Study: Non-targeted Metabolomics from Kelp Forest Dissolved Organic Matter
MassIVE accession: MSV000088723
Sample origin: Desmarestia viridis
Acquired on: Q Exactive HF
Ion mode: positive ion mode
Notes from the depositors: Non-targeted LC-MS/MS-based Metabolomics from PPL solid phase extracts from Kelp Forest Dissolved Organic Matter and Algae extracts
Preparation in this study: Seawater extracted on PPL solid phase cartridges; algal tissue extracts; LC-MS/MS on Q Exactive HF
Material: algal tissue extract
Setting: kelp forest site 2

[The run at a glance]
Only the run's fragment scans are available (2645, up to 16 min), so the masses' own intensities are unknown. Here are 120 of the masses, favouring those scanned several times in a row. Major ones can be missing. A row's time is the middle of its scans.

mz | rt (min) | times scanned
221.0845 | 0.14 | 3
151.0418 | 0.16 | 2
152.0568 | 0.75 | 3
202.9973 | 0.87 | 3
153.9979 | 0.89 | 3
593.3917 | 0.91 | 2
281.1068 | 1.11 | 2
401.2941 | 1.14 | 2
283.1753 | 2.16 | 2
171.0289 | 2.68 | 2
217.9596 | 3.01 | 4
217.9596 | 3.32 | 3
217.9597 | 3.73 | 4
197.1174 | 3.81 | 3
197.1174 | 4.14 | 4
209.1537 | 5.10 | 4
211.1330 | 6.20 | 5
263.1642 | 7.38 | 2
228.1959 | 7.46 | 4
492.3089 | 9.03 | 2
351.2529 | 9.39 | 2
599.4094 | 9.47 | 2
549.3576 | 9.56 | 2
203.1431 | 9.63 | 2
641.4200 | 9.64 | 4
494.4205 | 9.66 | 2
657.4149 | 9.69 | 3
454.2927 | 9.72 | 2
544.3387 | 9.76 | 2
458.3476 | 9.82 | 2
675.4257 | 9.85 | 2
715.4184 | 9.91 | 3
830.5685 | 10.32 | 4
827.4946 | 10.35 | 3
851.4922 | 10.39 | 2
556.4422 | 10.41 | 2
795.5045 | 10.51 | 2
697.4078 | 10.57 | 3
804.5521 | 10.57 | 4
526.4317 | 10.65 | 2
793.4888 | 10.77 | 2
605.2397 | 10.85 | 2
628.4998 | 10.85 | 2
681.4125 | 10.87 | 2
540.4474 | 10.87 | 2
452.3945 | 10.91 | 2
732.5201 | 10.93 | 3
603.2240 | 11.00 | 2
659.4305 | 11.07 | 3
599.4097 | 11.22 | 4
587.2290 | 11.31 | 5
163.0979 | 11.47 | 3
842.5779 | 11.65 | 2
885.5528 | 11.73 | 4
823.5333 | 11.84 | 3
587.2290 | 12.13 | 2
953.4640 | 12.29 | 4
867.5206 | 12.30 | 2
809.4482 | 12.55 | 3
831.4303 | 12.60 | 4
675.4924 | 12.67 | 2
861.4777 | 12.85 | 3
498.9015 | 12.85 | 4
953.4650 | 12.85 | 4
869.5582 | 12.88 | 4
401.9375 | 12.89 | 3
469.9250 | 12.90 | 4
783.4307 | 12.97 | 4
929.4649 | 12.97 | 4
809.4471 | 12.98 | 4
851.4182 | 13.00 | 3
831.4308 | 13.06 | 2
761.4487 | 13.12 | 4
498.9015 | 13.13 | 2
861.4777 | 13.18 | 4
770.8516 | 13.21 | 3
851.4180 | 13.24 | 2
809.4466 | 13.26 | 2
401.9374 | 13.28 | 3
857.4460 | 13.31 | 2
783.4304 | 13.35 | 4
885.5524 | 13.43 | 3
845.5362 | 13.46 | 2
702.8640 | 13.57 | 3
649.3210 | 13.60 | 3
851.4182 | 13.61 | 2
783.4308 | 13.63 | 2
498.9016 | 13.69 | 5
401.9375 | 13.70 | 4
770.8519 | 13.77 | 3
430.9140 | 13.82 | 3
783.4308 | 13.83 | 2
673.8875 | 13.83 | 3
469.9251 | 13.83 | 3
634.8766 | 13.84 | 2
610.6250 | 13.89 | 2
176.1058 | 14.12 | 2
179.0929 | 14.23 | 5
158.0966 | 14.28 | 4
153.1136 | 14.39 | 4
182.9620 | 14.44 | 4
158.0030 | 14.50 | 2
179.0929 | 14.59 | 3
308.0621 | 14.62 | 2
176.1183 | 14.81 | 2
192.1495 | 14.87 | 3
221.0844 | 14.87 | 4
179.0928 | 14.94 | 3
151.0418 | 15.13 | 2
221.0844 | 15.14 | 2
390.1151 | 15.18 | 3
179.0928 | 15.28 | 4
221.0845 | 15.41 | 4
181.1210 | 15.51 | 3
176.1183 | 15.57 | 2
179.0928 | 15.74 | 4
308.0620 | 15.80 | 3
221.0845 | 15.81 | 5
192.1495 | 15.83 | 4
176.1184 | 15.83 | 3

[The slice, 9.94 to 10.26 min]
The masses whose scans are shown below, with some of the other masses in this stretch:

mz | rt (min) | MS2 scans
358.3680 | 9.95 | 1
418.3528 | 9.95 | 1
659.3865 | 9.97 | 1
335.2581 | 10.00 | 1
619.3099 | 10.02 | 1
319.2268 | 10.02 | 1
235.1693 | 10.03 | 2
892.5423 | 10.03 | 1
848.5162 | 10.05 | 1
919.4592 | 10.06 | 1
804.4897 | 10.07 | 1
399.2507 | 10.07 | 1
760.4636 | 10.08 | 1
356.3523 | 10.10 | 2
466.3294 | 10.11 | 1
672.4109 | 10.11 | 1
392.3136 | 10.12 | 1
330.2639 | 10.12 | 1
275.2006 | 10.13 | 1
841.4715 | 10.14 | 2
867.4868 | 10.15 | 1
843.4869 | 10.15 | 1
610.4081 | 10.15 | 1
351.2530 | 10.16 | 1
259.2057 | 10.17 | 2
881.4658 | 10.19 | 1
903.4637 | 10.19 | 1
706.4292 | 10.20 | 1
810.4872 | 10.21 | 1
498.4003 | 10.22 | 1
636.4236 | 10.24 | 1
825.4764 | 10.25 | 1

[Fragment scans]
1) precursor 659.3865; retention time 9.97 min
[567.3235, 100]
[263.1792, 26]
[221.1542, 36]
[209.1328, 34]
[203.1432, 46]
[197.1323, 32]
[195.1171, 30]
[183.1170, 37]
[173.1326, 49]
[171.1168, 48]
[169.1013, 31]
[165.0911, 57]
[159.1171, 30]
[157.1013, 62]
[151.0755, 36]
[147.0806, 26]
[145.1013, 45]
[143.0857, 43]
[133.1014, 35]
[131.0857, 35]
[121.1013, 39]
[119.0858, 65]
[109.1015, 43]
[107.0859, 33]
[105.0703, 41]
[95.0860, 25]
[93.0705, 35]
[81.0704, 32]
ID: By mass alone: 159.1171 C12H15+, 157.1013 C12H13+, 147.0806 C10H11O+, 145.1013 C11H13+, 143.0857 C11H11+, 133.1014 C10H13+, 131.0857 C10H11+, 121.1013 C9H13+, 119.0858 C9H11+, 109.1015 C8H13+, 107.0859 C8H11+, 105.0703 C8H9+, 95.0860 C7H11+, 93.0705 C7H9+, 81.0704 C6H9+.

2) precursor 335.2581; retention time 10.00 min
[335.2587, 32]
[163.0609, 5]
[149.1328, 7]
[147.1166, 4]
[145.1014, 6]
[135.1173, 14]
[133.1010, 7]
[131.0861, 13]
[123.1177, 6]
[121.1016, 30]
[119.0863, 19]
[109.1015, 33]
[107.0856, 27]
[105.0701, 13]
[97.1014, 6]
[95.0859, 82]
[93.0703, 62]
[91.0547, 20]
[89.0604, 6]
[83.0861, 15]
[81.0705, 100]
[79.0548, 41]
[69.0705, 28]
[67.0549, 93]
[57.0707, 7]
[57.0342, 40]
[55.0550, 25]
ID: A weak lead: MG 18:3, C21H36O4, [M+H-H2O]+. Estimated probability 0.68.
Annotated peaks: m/z 335.2587 C21H35O3+ (precursor); m/z 149.1328 C11H17+; m/z 147.1166 C11H15+; m/z 145.1014 C11H13+; m/z 135.1173 C10H15+; m/z 133.1010 C10H13+; m/z 131.0861 C10H11+; m/z 123.1177 C9H15+; m/z 121.1016 C9H13+; m/z 119.0863 C9H11+; m/z 109.1015 C8H13+; m/z 107.0856 C8H11+; m/z 105.0701 C8H9+; m/z 97.1014 C7H13+; m/z 95.0859 C7H11+; m/z 93.0703 C7H9+; m/z 91.0547 C7H7+; m/z 83.0861 C6H11+; m/z 81.0705 C6H9+; m/z 79.0548 C6H7+; m/z 69.0705 C5H9+; m/z 67.0549 C5H7+; m/z 57.0707 C4H9+; m/z 57.0342 C3H5O+; m/z 55.0550 C4H7+

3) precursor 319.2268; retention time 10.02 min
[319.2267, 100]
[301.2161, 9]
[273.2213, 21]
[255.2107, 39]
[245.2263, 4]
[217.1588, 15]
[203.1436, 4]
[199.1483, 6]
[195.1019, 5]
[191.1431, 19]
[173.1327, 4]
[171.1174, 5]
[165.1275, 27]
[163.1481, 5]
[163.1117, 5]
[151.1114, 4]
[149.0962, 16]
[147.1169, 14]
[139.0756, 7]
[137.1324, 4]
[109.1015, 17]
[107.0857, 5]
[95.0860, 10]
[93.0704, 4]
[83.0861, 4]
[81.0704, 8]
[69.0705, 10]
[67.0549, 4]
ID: Likely formula C20H30O3 ([M+H]+, ion C20H31O3+). Estimated probability 0.95.
Annotated peaks: m/z 319.2267 C20H31O3+ (precursor); m/z 273.2213 C19H29O+ loss of CH2O2; m/z 255.2107 C19H27+ loss of CH2O2 + H2O; m/z 245.2263 C18H29+ loss of C2H2O3; m/z 217.1588 C15H21O+; m/z 203.1436 C14H19O+; m/z 199.1483 C15H19+; m/z 195.1019 C11H15O3+; m/z 191.1431 C13H19O+; m/z 173.1327 C13H17+; m/z 171.1174 C13H15+; m/z 165.1275 C11H17O+; m/z 163.1481 C12H19+; m/z 163.1117 C11H15O+; m/z 151.1114 C10H15O+; m/z 149.0962 C10H13O+; m/z 147.1169 C11H15+; m/z 139.0756 C8H11O2+; m/z 137.1324 C10H17+; m/z 109.1015 C8H13+; m/z 107.0857 C8H11+; m/z 95.0860 C7H11+; m/z 93.0704 C7H9+; m/z 83.0861 C6H11+; m/z 81.0704 C6H9+; m/z 69.0705 C5H9+; m/z 67.0549 C5H7+

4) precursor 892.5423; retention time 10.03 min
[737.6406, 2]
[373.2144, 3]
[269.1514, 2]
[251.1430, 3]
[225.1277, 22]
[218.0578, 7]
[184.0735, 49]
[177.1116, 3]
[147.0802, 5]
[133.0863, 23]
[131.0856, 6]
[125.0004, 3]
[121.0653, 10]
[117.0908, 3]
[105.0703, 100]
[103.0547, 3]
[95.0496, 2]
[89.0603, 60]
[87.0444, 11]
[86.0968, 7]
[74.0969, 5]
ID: By mass alone: 133.0863 C6H13O3+, 131.0856 C10H11+, 121.0653 C8H9O+, 105.0703 C8H9+, 89.0603 C4H9O2+, 87.0444 C4H7O2+, 86.0968 C5H12N+, 74.0969 C4H12N+. Possible markers: 133.0863 (polyethylene glycol unit), 89.0603 (polyethylene glycol unit).

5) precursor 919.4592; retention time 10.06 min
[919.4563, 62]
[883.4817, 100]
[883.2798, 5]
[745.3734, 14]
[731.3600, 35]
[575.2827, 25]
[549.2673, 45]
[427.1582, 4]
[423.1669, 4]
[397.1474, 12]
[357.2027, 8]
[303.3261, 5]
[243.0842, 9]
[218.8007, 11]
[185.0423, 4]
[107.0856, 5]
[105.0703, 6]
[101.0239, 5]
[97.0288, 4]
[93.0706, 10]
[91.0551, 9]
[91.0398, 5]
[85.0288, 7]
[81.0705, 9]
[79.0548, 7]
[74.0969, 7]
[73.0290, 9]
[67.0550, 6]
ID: By mass alone: 107.0856 C8H11+, 105.0703 C8H9+, 93.0706 C7H9+, 85.0288 C4H5O2+, 81.0705 C6H9+, 79.0548 C6H7+, 74.0969 C4H12N+, 73.0290 C3H5O2+.

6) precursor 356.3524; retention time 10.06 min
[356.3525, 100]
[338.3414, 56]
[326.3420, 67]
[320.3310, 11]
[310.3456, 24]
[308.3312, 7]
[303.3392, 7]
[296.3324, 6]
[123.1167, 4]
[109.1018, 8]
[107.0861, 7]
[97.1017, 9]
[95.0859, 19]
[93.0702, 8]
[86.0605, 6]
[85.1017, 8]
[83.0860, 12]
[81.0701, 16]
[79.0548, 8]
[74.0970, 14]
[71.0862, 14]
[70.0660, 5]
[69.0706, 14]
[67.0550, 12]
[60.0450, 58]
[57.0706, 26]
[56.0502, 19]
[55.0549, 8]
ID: Likely formula C22H45NO2 ([M+H]+, ion C22H46NO2+). Estimated probability 0.82.
Annotated peaks: m/z 356.3525 C22H46NO2+ (precursor); m/z 326.3420 C21H44NO+ loss of CH2O; m/z 296.3324 C20H42N+ loss of C2H4O2; m/z 123.1167 C9H15+; m/z 109.1018 C8H13+; m/z 107.0861 C8H11+; m/z 97.1017 C7H13+; m/z 95.0859 C7H11+; m/z 93.0702 C7H9+; m/z 86.0605 C4H8NO+; m/z 85.1017 C6H13+; m/z 83.0860 C6H11+; m/z 81.0701 C6H9+; m/z 79.0548 C6H7+; m/z 74.0970 C4H12N+; m/z 71.0862 C5H11+; m/z 70.0660 C4H8N+; m/z 69.0706 C5H9+; m/z 67.0550 C5H7+; m/z 60.0450 C2H6NO+; m/z 57.0706 C4H9+; m/z 56.0502 C3H6N+; m/z 55.0549 C4H7+
Chance of each structure for C22H45NO2 [M+H]+: 2-amino-1-hydroxydocosan-3-one, CCCCCCCCCCCCCCCCCCCC(=O)C(N)CO: 0.16; not listed: 0.84

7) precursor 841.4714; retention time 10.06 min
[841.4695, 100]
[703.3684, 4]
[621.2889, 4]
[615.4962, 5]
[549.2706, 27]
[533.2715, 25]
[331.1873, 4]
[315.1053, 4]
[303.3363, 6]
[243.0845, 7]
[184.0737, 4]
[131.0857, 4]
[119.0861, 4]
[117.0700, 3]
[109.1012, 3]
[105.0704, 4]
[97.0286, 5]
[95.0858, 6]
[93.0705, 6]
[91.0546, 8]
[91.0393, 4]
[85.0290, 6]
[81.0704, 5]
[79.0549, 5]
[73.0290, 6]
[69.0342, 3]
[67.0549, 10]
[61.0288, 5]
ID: By mass alone: 131.0857 C10H11+, 119.0861 C9H11+, 117.0700 C9H9+, 109.1012 C8H13+, 105.0704 C8H9+, 97.0286 C5H5O2+, 95.0858 C7H11+, 93.0705 C7H9+, 91.0546 C7H7+, 91.0393 C3H7O3+, 85.0290 C4H5O2+, 81.0704 C6H9+, 79.0549 C6H7+, 73.0290 C3H5O2+, 69.0342 C4H5O+, 67.0549 C5H7+, 61.0288 C2H5O2+. Possible markers: 91.0546 (benzyl or tropylium).

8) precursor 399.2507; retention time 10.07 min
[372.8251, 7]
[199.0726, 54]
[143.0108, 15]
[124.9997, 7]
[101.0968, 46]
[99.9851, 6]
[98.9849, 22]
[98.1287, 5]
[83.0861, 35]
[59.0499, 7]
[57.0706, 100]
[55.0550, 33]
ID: Tri(butoxyethyl)phosphate, CCCCOCCOP(=O)(OCCOCCCC)OCCOCCCC; C18H39O7P, [M+H]+. No standard was run. Estimated probability 0.95.
Annotated peaks: m/z 143.0108 C2H8O5P+; m/z 124.9997 C2H6O4P+; m/z 101.0968 C6H13O+ (piece *CCOCCCC); m/z 98.9849 H4O4P+; m/z 83.0861 C6H11+; m/z 59.0499 C3H7O+; m/z 57.0706 C4H9+ (piece *CCCC); m/z 55.0550 C4H7+
Chance of each structure for C18H39O7P [M+H]+: Tri(butoxyethyl)phosphate, CCCCOCCOP(=O)(OCCOCCCC)OCCOCCCC: 0.95; not listed: 0.05

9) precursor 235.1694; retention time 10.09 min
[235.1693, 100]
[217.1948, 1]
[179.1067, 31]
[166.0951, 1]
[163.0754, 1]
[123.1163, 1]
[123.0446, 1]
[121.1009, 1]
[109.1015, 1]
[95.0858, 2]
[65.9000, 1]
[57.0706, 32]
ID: [M+H]+ of C15H22O2, probably 3,5-Ditert-butyl-4-hydroxybenzaldehyde, CC(C)(C)c1cc(C=O)cc(C(C)(C)C)c1O. Estimated probability 0.88.
Annotated peaks: m/z 235.1693 C15H23O2+ (precursor); m/z 179.1067 C11H15O2+ (piece *c1cc(C=O)cc(C(C)(C)C)c1O); m/z 121.1009 C9H13+; m/z 95.0858 C7H11+; m/z 57.0706 C4H9+ (piece *C(C)(C)C)
Chance of each structure for C15H22O2 [M+H]+: 3,5-Ditert-butyl-4-hydroxybenzaldehyde, CC(C)(C)c1cc(C=O)cc(C(C)(C)C)c1O: 0.88; 3,5-Di-tert-butylsalicylaldehyde, CC(C)(C)c1cc(C=O)c(O)c(C(C)(C)C)c1: 0.06; not listed: 0.06

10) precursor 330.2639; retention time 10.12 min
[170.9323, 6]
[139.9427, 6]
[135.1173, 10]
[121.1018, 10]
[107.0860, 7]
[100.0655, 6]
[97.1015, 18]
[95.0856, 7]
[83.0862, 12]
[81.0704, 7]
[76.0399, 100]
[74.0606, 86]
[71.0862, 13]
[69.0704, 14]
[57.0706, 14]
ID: Likely formula C18H35NO4 ([M+H]+, ion C18H36NO4+). Estimated probability 0.92. Likely class: Carboxylic acids and derivatives.
Annotated peaks: m/z 135.1173 C10H15+; m/z 121.1018 C9H13+; m/z 107.0860 C8H11+; m/z 97.1015 C7H13+; m/z 95.0856 C7H11+; m/z 83.0862 C6H11+; m/z 81.0704 C6H9+; m/z 76.0399 C2H6NO2+; m/z 74.0606 C3H8NO+; m/z 71.0862 C5H11+; m/z 69.0704 C5H9+; m/z 57.0706 C4H9+
Chance of each structure for C18H35NO4 [M+H]+: 3-hydroxyhexadecanoyl glycine, CCCCCCCCCCCCCC(O)CC(=O)NCC(=O)O: 0.13; CCCCCCC(O)CCCCCCCCC(=O)NCC(=O)O (in silico): 0.13; O=C(O)CNC(=O)CCCCCCCCCCCCCCCO (in silico): 0.07; not listed: 0.67

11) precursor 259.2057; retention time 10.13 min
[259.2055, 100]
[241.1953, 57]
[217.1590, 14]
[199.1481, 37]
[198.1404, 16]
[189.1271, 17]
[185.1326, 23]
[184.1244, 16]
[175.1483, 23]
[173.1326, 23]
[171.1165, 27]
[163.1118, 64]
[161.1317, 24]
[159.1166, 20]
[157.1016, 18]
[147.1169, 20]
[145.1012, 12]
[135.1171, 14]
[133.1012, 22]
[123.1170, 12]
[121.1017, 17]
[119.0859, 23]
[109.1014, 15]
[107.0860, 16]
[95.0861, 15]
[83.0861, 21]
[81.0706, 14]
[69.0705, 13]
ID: The ion is C18H27O+. Estimated probability 1.00.
Annotated peaks: m/z 259.2055 C18H27O+ (precursor); m/z 241.1953 C18H25+ loss of H2O; m/z 217.1590 C15H21O+ loss of C3H6; m/z 199.1481 C15H19+ loss of C3H8O; m/z 198.1404 C15H18+•; m/z 189.1271 C13H17O+ loss of C5H10; m/z 185.1326 C14H17+ loss of C4H10O; m/z 184.1244 C14H16+•; m/z 175.1483 C13H19+ loss of C5H8O; m/z 173.1326 C13H17+ loss of C5H10O; m/z 171.1165 C13H15+ loss of C5H12O; m/z 163.1118 C11H15O+ loss of C7H12; m/z 159.1166 C12H15+; m/z 157.1016 C12H13+; m/z 147.1169 C11H15+; m/z 145.1012 C11H13+; m/z 135.1171 C10H15+; m/z 133.1012 C10H13+; m/z 123.1170 C9H15+; m/z 121.1017 C9H13+; m/z 119.0859 C9H11+; m/z 109.1014 C8H13+; m/z 107.0860 C8H11+; m/z 95.0861 C7H11+; m/z 83.0861 C6H11+; m/z 81.0706 C6H9+; m/z 69.0705 C5H9+

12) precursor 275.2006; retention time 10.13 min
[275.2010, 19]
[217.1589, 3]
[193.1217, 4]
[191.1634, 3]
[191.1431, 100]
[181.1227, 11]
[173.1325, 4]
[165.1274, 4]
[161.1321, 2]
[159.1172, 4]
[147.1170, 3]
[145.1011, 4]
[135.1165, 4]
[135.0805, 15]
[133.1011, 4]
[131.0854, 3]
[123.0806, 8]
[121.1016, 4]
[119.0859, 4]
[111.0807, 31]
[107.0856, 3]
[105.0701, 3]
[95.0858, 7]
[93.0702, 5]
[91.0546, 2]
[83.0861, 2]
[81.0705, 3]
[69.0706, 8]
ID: The ion is C18H27O2+. Estimated probability 1.00.
Annotated peaks: m/z 275.2010 C18H27O2+ (precursor); m/z 191.1431 C13H19O+ loss of C5H8O; m/z 181.1227 C11H17O2+ loss of C7H10; m/z 165.1274 C11H17O+; m/z 135.1165 C10H15+; m/z 135.0805 C9H11O+; m/z 133.1011 C10H13+; m/z 123.0806 C8H11O+; m/z 121.1016 C9H13+; m/z 119.0859 C9H11+; m/z 111.0807 C7H11O+; m/z 95.0858 C7H11+; m/z 93.0702 C7H9+; m/z 69.0706 C5H9+
Chance of each structure for C18H26O2 [M+H]+: CC(=O)C=CC=C(C)C=CC12OC1(C)CCCC2(C)C: 0.36; CC(=O)CCC=C(C)C=CC1=C(C)C(=O)CCC1(C)C: 0.17; CC(=O)CCC=C(C)C=CC1C(C)=CC(=O)CC1(C)C: 0.04; CC(=O)C=CC1(C)C(C)CCC2(C)C(C)=CC(=O)CC21: 0.04; not listed: 0.39

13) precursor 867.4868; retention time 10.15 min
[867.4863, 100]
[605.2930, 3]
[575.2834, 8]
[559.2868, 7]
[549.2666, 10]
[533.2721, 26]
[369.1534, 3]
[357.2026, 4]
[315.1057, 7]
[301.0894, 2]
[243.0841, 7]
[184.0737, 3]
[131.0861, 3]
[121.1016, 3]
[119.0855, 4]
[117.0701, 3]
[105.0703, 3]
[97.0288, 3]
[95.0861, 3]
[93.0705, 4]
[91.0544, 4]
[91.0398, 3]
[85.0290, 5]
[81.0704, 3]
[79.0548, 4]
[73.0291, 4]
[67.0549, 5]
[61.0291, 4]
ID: By mass alone: 131.0861 C10H11+, 121.1016 C9H13+, 119.0855 C9H11+, 117.0701 C9H9+, 105.0703 C8H9+, 97.0288 C5H5O2+, 95.0861 C7H11+, 93.0705 C7H9+, 91.0544 C7H7+, 91.0398 C3H7O3+, 85.0290 C4H5O2+, 81.0704 C6H9+, 79.0548 C6H7+, 73.0291 C3H5O2+, 67.0549 C5H7+, 61.0291 C2H5O2+. Possible markers: 91.0544 (benzyl or tropylium).

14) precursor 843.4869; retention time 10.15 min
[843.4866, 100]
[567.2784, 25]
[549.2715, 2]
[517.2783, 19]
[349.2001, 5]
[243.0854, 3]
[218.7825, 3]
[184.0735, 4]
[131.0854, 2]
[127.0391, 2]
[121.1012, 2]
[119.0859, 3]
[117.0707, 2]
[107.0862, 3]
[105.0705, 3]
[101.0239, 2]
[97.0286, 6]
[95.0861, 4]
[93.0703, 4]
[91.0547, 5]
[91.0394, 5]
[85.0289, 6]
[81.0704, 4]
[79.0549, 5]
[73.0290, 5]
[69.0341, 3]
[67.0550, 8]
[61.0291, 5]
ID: By mass alone: 127.0391 C6H7O3+, 121.1012 C9H13+, 119.0859 C9H11+, 117.0707 C9H9+, 107.0862 C8H11+, 105.0705 C8H9+, 101.0239 C4H5O3+, 97.0286 C5H5O2+, 95.0861 C7H11+, 93.0703 C7H9+, 91.0547 C7H7+, 91.0394 C3H7O3+, 85.0289 C4H5O2+, 81.0704 C6H9+, 79.0549 C6H7+, 73.0290 C3H5O2+, 69.0341 C4H5O+. Possible markers: 91.0547 (benzyl or tropylium).

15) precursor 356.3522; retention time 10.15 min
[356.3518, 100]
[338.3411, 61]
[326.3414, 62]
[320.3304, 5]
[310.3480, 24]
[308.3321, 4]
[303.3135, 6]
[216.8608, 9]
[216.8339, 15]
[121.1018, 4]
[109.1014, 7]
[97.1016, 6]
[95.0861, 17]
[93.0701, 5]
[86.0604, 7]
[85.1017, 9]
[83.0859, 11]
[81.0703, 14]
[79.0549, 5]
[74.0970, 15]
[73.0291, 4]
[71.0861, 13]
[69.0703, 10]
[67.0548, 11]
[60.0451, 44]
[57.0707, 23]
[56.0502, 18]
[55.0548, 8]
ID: Likely formula C22H45NO2 ([M+H]+, ion C22H46NO2+). Estimated probability 0.81.
Annotated peaks: m/z 356.3518 C22H46NO2+ (precursor); m/z 310.3480 C21H44N+ loss of CH2O2; m/z 308.3321 C21H42N+ loss of CH4O2; m/z 121.1018 C9H13+; m/z 109.1014 C8H13+; m/z 97.1016 C7H13+; m/z 95.0861 C7H11+; m/z 93.0701 C7H9+; m/z 86.0604 C4H8NO+; m/z 85.1017 C6H13+; m/z 83.0859 C6H11+; m/z 81.0703 C6H9+; m/z 79.0549 C6H7+; m/z 74.0970 C4H12N+; m/z 73.0291 C3H5O2+; m/z 71.0861 C5H11+; m/z 69.0703 C5H9+; m/z 67.0548 C5H7+; m/z 60.0451 C2H6NO+; m/z 57.0707 C4H9+; m/z 56.0502 C3H6N+; m/z 55.0548 C4H7+
Chance of each structure for C22H45NO2 [M+H]+: 2-amino-1-hydroxydocosan-3-one, CCCCCCCCCCCCCCCCCCCC(=O)C(N)CO: 0.16; not listed: 0.84

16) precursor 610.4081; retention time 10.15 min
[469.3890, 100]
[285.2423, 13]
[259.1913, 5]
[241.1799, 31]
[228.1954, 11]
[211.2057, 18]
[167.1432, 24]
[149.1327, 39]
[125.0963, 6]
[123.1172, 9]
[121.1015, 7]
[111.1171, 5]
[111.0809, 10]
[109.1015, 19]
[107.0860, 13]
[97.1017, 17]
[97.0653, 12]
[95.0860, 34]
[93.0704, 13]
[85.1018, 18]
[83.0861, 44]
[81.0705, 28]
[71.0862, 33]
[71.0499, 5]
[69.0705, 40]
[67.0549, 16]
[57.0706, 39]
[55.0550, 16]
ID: By mass alone: 167.1432 C11H19O+, 149.1327 C11H17+, 125.0963 C8H13O+, 123.1172 C9H15+, 121.1015 C9H13+, 111.1171 C8H15+, 111.0809 C7H11O+, 109.1015 C8H13+, 107.0860 C8H11+, 97.1017 C7H13+, 97.0653 C6H9O+, 95.0860 C7H11+, 93.0704 C7H9+, 85.1018 C6H13+, 83.0861 C6H11+, 81.0705 C6H9+, 71.0862 C5H11+, 71.0499 C4H7O+, 69.0705 C5H9+, 67.0549 C5H7+.

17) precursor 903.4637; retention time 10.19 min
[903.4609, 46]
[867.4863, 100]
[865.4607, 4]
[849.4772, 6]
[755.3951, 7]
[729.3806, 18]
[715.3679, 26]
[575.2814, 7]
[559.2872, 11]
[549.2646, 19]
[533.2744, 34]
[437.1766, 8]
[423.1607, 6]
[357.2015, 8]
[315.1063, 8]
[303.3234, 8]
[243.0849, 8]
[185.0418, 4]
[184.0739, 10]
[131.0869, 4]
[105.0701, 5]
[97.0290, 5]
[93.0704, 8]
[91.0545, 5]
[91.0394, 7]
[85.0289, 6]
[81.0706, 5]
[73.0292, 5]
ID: By mass alone: 105.0701 C8H9+, 93.0704 C7H9+, 91.0545 C7H7+, 91.0394 C3H7O3+, 85.0289 C4H5O2+, 81.0706 C6H9+.

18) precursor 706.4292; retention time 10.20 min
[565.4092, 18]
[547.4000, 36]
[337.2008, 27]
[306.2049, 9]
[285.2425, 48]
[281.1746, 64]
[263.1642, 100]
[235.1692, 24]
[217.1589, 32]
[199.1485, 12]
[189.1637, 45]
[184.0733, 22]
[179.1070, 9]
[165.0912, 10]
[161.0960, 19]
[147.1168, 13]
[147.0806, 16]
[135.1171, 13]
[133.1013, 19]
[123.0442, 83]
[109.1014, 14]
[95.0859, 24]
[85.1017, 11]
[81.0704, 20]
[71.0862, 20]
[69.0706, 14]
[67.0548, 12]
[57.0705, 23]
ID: By mass alone: 147.0806 C10H11O+, 135.1171 C10H15+, 133.1013 C10H13+, 123.0442 C7H7O2+, 109.1014 C8H13+, 95.0859 C7H11+, 85.1017 C6H13+, 81.0704 C6H9+, 71.0862 C5H11+, 67.0548 C5H7+, 57.0705 C4H9+.

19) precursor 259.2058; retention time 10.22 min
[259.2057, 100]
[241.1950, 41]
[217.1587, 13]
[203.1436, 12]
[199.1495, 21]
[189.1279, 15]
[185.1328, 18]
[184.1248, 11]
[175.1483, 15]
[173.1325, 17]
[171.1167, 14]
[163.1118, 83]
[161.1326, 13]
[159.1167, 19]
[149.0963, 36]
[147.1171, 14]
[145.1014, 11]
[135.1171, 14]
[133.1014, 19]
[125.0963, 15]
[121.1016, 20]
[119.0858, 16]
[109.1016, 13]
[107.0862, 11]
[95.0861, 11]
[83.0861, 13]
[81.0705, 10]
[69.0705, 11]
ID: The ion is C18H27O+. Estimated probability 1.00.
Annotated peaks: m/z 259.2057 C18H27O+ (precursor); m/z 241.1950 C18H25+ loss of H2O; m/z 217.1587 C15H21O+ loss of C3H6; m/z 203.1436 C14H19O+ loss of C4H8; m/z 199.1495 C15H19+ loss of C3H8O; m/z 189.1279 C13H17O+ loss of C5H10; m/z 185.1328 C14H17+ loss of C4H10O; m/z 184.1248 C14H16+•; m/z 175.1483 C13H19+ loss of C5H8O; m/z 173.1325 C13H17+ loss of C5H10O; m/z 171.1167 C13H15+ loss of C5H12O; m/z 163.1118 C11H15O+ loss of C7H12; m/z 161.1326 C12H17+ loss of C6H10O; m/z 159.1167 C12H15+; m/z 149.0963 C10H13O+; m/z 147.1171 C11H15+; m/z 145.1014 C11H13+; m/z 135.1171 C10H15+; m/z 133.1014 C10H13+; m/z 125.0963 C8H13O+; m/z 121.1016 C9H13+; m/z 119.0858 C9H11+; m/z 109.1016 C8H13+; m/z 107.0862 C8H11+; m/z 95.0861 C7H11+; m/z 83.0861 C6H11+; m/z 81.0705 C6H9+; m/z 69.0705 C5H9+

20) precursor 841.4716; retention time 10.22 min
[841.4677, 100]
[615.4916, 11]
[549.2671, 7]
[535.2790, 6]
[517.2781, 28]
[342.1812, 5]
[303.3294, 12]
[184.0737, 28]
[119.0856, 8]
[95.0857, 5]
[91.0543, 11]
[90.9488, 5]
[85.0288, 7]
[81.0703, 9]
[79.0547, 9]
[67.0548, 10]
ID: By mass alone: 119.0856 C9H11+, 95.0857 C7H11+, 91.0543 C7H7+, 85.0288 C4H5O2+, 81.0703 C6H9+, 79.0547 C6H7+, 67.0548 C5H7+. Possible markers: 91.0543 (benzyl or tropylium).

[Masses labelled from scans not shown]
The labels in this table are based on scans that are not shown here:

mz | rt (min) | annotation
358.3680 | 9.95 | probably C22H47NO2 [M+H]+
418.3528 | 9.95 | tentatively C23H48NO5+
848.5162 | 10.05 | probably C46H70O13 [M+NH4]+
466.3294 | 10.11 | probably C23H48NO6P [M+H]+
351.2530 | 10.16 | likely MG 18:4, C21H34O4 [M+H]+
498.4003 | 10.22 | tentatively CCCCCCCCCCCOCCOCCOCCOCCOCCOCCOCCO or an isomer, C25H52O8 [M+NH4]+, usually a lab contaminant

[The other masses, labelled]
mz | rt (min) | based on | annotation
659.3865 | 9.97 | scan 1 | unknown
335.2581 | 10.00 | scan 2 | tentatively MG 18:3, C21H36O4 [M+H-H2O]+
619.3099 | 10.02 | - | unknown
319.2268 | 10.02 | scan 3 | probably C20H30O3 [M+H]+
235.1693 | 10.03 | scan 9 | likely 3,5-Ditert-butyl-4-hydroxybenzaldehyde, C15H22O2 [M+H]+, usually a lab contaminant
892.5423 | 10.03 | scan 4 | unknown
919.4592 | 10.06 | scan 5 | unknown
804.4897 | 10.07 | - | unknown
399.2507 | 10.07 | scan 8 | Tri(butoxyethyl)phosphate, C18H39O7P [M+H]+, usually a lab contaminant
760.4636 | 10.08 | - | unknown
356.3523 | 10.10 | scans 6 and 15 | probably C22H45NO2 [M+H]+
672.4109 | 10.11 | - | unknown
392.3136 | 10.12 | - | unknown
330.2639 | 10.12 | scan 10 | probably C18H35NO4 [M+H]+
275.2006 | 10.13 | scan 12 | C18H27O2+
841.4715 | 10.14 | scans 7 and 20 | unknown
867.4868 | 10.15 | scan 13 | unknown
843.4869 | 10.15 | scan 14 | unknown
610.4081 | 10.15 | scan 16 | unknown
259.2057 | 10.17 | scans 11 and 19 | C18H27O+
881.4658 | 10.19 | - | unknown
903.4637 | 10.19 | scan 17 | unknown
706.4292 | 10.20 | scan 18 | unknown
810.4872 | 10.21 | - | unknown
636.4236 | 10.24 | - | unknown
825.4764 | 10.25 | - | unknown